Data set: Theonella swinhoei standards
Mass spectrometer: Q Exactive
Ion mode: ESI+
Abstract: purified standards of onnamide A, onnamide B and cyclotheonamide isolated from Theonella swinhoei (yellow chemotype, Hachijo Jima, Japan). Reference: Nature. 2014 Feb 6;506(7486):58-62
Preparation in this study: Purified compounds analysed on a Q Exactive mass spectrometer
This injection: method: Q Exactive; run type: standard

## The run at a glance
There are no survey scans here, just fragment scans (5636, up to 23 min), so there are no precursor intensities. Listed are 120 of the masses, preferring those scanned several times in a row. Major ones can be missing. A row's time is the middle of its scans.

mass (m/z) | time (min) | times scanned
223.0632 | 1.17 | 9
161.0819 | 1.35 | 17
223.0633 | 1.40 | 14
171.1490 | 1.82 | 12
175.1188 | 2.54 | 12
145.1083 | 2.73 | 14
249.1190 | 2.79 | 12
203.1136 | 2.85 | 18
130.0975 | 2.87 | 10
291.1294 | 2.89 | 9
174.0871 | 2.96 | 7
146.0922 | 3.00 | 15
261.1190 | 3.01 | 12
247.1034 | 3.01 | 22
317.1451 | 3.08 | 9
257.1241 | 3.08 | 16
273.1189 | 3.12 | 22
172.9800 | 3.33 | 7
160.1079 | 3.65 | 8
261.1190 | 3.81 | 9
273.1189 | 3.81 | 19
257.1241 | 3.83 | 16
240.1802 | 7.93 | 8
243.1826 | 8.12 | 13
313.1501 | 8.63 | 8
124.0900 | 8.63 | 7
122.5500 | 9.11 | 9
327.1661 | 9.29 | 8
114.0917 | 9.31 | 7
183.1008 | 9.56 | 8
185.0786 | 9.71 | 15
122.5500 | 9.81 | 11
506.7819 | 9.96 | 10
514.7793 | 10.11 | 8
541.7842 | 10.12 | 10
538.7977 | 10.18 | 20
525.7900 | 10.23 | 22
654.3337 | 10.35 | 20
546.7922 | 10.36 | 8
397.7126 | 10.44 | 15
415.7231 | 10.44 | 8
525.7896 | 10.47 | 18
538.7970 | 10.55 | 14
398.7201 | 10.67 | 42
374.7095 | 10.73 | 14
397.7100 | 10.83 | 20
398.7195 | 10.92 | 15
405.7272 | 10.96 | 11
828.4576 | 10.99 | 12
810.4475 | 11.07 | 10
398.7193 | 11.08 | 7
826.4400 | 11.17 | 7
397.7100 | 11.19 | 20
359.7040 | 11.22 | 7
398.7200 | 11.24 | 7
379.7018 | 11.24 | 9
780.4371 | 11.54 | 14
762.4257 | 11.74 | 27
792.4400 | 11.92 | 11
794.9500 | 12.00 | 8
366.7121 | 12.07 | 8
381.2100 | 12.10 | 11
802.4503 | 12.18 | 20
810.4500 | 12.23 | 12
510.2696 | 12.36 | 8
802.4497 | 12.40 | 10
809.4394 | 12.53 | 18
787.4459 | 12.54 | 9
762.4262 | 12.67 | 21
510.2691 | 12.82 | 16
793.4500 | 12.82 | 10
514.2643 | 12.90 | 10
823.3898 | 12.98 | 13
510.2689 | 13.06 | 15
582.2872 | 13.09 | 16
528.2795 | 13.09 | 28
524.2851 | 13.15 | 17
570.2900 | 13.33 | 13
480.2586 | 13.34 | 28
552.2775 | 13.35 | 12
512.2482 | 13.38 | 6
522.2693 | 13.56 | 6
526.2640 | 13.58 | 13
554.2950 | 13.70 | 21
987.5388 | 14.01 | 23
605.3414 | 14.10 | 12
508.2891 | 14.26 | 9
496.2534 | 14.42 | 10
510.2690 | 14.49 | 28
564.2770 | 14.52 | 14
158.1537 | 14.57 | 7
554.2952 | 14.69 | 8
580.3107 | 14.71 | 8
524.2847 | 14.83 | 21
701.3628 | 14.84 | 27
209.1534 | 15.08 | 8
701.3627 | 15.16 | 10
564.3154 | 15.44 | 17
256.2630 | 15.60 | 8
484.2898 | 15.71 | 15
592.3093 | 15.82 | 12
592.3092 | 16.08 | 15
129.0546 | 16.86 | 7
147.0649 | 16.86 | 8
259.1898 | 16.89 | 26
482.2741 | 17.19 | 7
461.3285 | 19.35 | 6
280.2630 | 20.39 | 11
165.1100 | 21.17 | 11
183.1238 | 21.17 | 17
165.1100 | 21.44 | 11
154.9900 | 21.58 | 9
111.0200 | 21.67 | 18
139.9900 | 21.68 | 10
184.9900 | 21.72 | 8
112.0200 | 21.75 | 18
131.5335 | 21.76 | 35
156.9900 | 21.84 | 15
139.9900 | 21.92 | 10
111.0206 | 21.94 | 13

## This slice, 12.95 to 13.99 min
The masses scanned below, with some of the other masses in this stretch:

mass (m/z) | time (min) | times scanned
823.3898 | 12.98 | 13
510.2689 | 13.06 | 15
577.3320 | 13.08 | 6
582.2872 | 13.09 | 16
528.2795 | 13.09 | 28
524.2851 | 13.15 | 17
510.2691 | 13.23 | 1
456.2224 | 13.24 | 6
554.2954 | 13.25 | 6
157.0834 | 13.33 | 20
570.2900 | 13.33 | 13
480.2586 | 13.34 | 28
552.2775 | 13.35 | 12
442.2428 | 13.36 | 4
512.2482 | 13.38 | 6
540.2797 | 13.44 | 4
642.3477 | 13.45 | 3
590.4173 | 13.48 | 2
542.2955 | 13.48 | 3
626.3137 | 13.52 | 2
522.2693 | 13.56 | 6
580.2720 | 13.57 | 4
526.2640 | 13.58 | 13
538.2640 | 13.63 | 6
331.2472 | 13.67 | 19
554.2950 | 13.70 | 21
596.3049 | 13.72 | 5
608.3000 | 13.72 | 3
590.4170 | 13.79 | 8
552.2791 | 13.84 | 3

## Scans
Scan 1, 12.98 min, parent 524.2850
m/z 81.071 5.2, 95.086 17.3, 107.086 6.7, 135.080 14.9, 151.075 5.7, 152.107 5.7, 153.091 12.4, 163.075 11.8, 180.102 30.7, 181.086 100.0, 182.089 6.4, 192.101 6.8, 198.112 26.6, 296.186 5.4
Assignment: Fragment formulas: 198.112 C10H16NO3+, 181.086 C10H13O3+, 180.102 C10H14NO2+, 153.091 C9H13O2+, 135.080 C9H11O+, 95.086 C7H11+. Ion formula C27H42NO9+; adduct and structure open.

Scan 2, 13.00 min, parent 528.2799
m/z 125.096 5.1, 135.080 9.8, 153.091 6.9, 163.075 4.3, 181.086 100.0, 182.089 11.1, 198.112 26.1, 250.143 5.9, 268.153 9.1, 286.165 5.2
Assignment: Ion formula C26H42NO10+; adduct and structure open. Likely class: Pyranodioxins.

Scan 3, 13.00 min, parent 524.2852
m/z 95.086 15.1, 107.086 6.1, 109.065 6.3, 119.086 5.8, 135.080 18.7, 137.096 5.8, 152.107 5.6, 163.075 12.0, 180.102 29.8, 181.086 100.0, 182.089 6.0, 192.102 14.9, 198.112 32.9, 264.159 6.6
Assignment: Ion formula C27H42NO9+; adduct and structure open.

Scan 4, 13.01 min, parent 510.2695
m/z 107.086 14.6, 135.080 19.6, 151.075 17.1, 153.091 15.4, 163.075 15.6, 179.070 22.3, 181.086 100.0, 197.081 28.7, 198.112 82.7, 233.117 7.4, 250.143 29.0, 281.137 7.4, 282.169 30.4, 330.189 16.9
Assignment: Ion formula C26H40NO9+; adduct and structure open.

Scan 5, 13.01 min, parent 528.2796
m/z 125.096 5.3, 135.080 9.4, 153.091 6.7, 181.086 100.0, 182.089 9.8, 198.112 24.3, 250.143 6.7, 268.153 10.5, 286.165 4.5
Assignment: Ion formula C26H42NO10+; adduct and structure open. Likely class: Pyranodioxins.

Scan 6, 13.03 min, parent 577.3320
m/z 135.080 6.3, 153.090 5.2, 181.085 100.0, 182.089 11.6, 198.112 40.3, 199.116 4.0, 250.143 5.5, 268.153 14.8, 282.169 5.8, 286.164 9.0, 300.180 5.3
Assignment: Ion C27H49N2O11+, likely [M+NH4]+ of C27H45NO11; structure open. Likely class: Pyranodioxins. Another ion of the same compound would help confirm this.

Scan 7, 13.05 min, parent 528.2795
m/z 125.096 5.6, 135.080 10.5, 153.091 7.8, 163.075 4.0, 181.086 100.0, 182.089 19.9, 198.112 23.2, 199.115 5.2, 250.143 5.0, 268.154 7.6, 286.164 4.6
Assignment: Assigned ions: 198.112 C10H16NO3+, 181.086 C10H13O3+, 135.080 C9H11O+. Ion formula C26H42NO10+; adduct and structure open.

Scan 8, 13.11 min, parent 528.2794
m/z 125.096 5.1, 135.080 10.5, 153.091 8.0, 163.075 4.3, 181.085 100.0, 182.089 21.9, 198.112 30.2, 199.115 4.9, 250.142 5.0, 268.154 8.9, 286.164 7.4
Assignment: Best ion formula, uncertain: C26H42NO10+. Another ion of the same compound would help confirm this.

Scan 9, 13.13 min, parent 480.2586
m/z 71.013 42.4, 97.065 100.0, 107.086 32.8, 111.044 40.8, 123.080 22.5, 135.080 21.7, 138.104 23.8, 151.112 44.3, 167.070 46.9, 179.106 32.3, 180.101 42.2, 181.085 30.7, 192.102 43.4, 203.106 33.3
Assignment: Fragments: 192.102 C11H14NO2+, 167.070 C9H11O3+, 151.112 C10H15O+, 111.044 C6H7O2+, 97.065 C6H9O+, 71.013 C3H3O2+. Best ion formula, uncertain: C25H38NO8+.

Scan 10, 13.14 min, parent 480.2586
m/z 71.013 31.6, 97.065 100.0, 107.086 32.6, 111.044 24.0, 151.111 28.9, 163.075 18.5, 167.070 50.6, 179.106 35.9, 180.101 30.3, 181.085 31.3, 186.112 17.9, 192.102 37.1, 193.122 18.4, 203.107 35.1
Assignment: Best ion formula, uncertain: C25H38NO8+.

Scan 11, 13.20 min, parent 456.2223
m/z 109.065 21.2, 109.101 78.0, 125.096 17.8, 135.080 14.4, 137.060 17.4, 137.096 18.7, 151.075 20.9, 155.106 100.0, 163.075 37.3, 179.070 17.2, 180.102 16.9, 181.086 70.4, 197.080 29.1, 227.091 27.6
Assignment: Ion formula C22H34NO9+; adduct and structure open. Likely class: Pyranodioxins.

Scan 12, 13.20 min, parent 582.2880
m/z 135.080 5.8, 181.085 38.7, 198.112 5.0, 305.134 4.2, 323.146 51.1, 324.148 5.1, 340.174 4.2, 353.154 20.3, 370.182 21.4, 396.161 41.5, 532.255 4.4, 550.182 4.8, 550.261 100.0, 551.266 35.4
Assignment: Appears at about the same time as scan 6, and the two masses fit one molecule, C27H45NO11, as [M+NH4]+ there and [M+Na]+ here. That would make the ion C27H45NNaO11+.

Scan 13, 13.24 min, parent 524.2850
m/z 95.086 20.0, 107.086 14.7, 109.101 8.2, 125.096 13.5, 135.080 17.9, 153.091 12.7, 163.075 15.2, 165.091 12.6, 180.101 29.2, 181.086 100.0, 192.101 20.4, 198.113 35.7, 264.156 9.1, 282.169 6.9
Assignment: Fragment formulas: 198.113 C10H16NO3+, 192.101 C11H14NO2+, 181.086 C10H13O3+, 135.080 C9H11O+, 107.086 C8H11+, 95.086 C7H11+. Ion formula C27H42NO9+; adduct and structure open.

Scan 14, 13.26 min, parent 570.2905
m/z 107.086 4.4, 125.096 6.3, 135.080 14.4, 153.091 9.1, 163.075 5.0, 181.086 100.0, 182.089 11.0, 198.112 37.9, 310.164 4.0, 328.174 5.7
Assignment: Assigned ions: 198.112 C10H16NO3+, 181.086 C10H13O3+, 153.091 C9H13O2+, 135.080 C9H11O+. Ion formula C28H44NO11+; adduct and structure open.

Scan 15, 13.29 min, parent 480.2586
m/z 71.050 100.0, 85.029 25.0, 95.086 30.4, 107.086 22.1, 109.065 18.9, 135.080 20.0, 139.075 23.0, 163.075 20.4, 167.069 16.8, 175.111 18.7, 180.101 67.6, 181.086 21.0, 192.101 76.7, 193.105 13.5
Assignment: Fragments with one fitting formula: 109.065 C7H9O+, 107.086 C8H11+, 95.086 C7H11+, 85.029 C4H5O2+, 71.050 C4H7O+.

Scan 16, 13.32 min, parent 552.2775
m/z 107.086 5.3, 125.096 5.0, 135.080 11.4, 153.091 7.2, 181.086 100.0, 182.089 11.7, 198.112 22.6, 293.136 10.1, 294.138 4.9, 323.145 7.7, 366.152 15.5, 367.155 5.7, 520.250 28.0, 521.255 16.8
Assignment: Best ion formula, uncertain: C26H43NNaO10+.

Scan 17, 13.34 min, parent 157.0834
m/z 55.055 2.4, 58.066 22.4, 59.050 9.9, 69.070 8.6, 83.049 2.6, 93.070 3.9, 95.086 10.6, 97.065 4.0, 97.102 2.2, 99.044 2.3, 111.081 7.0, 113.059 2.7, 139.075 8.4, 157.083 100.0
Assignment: Best ion formula, uncertain: C6H14NaO3+. The call may need more than this one scan.

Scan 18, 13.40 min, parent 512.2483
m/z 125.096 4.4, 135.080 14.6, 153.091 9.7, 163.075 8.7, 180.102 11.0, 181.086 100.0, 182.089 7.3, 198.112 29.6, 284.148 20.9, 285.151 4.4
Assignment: Ion formula C25H38NO10+; adduct and structure open.

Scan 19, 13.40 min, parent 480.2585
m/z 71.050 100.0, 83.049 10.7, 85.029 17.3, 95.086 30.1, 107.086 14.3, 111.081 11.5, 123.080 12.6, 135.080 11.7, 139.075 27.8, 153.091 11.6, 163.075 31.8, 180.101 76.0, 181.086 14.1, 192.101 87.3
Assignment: Fragment formulas: 192.101 C11H14NO2+, 71.050 C4H7O+. Ion formula C25H38NO8+; adduct and structure open.

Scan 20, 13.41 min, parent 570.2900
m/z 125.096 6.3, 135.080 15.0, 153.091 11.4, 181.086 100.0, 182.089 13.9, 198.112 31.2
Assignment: Fragment formulas: 198.112 C10H16NO3+, 181.086 C10H13O3+, 153.091 C9H13O2+, 135.080 C9H11O+. Ion formula C28H44NO11+; adduct and structure open.

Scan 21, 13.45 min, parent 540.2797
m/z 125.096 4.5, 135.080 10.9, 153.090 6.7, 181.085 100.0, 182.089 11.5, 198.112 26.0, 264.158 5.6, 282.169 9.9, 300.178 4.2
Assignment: Best ion formula, uncertain: C27H42NO10+. Another ion of the same compound would help confirm this.

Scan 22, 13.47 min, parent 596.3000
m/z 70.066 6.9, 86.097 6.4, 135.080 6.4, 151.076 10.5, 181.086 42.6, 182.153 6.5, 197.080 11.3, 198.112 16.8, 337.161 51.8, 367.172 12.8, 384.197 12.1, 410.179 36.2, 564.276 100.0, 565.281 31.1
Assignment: Assigned ions: 410.179 C18H29NNaO8+, 198.112 C10H16NO3+, 197.080 C8H14NaO4+, 181.086 C10H13O3+, 151.076 C9H11O2+, 70.066 C4H8N+. Ion formula C28H47NNaO11+; adduct and structure open.

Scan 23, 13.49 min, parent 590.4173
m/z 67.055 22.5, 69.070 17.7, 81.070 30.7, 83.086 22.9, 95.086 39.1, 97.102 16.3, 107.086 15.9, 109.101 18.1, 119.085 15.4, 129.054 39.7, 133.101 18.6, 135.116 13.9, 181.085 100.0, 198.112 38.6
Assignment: A weak lead: LPE 26:2, C31H60NO7P, [M+H]+.

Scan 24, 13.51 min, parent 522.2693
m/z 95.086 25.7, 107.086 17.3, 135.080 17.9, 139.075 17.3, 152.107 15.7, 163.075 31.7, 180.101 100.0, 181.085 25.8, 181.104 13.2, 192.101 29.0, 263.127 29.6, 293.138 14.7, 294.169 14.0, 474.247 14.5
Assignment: Best ion formula, uncertain: C27H40NO9+.

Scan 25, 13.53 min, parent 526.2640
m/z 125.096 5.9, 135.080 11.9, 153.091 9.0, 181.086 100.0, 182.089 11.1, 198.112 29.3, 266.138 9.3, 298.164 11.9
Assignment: Best ion formula, uncertain: C26H40NO10+.

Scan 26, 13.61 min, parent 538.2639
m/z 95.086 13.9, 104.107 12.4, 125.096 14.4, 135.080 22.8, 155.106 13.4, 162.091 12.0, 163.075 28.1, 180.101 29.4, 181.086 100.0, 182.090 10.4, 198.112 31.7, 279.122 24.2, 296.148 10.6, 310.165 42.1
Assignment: Best ion formula, uncertain: C27H40NO10+.

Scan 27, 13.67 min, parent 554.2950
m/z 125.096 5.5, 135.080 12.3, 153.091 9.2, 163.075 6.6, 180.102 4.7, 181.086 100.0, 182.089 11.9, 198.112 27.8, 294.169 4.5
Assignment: Best ion formula, uncertain: C28H44NO10+.
Possible structures for C28H43NO10 [M+H]+ (probability):
C=C1CC(OC)(C(O)C(=O)NC2OCOC3C2OC(CC2CC(C)=CC(=O)O2)C(C)(C)C3OC)OC(C)C1C (in silico), p=0.12
C=C1CC(OC)(C(O)C(=O)NC2OCOC3C2OC(CC=CC=CC(=O)OC)C(C)(C)C3OC)OC(C)C1C (in silico), p=0.03
not listed, p=0.85

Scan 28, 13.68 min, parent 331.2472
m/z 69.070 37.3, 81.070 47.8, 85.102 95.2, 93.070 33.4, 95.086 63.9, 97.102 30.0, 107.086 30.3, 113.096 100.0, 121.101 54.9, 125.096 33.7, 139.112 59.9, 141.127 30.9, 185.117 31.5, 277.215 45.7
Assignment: Assigned ions: 113.096 C7H13O+, 95.086 C7H11+, 85.102 C6H13+. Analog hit: FA 18:1;O2 | [M+H]+ | delta +15.9949 | +O. So [M+H]+ of C18H34O5. Treat the relationship as a lead only.

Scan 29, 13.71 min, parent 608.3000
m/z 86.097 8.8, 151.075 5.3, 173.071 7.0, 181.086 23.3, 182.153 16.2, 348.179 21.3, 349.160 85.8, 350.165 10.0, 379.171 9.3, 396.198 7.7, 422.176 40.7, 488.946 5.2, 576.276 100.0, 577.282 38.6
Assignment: Precursor loses CH4O to 576.276. Fragments with one fitting formula: 86.097 C5H12N+.

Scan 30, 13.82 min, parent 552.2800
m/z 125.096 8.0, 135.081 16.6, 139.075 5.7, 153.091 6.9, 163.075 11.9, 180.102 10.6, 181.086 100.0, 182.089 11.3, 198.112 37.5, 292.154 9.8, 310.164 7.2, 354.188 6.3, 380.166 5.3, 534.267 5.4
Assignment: Not annotated.

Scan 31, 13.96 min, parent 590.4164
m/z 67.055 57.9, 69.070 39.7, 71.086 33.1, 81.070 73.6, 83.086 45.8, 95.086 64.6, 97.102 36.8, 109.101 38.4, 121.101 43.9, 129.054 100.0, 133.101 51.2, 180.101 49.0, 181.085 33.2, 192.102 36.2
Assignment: Assigned ions: 129.054 C6H9O3+, 81.070 C6H9+. Ion C31H61NO7P+, likely [M+H]+ of C31H60NO7P; structure open. Likely class: Glycerophospholipids.

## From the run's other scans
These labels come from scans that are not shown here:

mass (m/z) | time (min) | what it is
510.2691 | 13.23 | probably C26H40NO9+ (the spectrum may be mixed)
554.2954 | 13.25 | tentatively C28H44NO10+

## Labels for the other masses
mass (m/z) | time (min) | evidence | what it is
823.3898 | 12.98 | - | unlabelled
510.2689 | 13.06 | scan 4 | C26H40NO9+
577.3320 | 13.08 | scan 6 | probably C27H45NO11 [M+NH4]+
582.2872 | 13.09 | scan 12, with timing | probably [M+Na]+ of the molecule that gives 577.3320 (C27H45NO11)
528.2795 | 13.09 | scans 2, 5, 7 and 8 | C26H42NO10+
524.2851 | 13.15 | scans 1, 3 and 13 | C27H42NO9+
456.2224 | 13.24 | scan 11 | C22H34NO9+
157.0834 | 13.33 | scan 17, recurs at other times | tentatively C6H14NaO3+ (perhaps background, or a peak's tail)
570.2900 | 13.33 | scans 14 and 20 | C28H44NO11+
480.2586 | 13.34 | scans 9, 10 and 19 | tentatively C25H38NO8+
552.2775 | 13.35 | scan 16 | tentatively C26H43NNaO10+
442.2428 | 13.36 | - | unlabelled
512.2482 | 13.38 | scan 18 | C25H38NO10+
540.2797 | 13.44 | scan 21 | tentatively C27H42NO10+
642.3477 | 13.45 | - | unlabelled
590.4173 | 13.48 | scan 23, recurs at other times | tentatively LPE 26:2, C31H60NO7P [M+H]+ (perhaps background, or a peak's tail)
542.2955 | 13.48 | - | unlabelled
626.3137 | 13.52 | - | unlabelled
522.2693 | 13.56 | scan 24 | tentatively C27H40NO9+
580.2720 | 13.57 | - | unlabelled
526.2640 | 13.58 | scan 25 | tentatively C26H40NO10+
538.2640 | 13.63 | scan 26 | tentatively C27H40NO10+
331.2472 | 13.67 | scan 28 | probably C18H34O5 [M+H]+
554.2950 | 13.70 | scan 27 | tentatively C28H44NO10+
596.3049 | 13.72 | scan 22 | probably C28H47NNaO11+
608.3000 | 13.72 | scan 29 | unlabelled
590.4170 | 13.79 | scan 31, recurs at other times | probably C31H60NO7P [M+H]+ (perhaps background, or a peak's tail)
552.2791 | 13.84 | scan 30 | unlabelled

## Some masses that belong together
- At 13.08 min, 2 masses probably come from one molecule, C27H45NO11: 577.3320 [M+NH4]+ and 582.2872 [M+Na]+.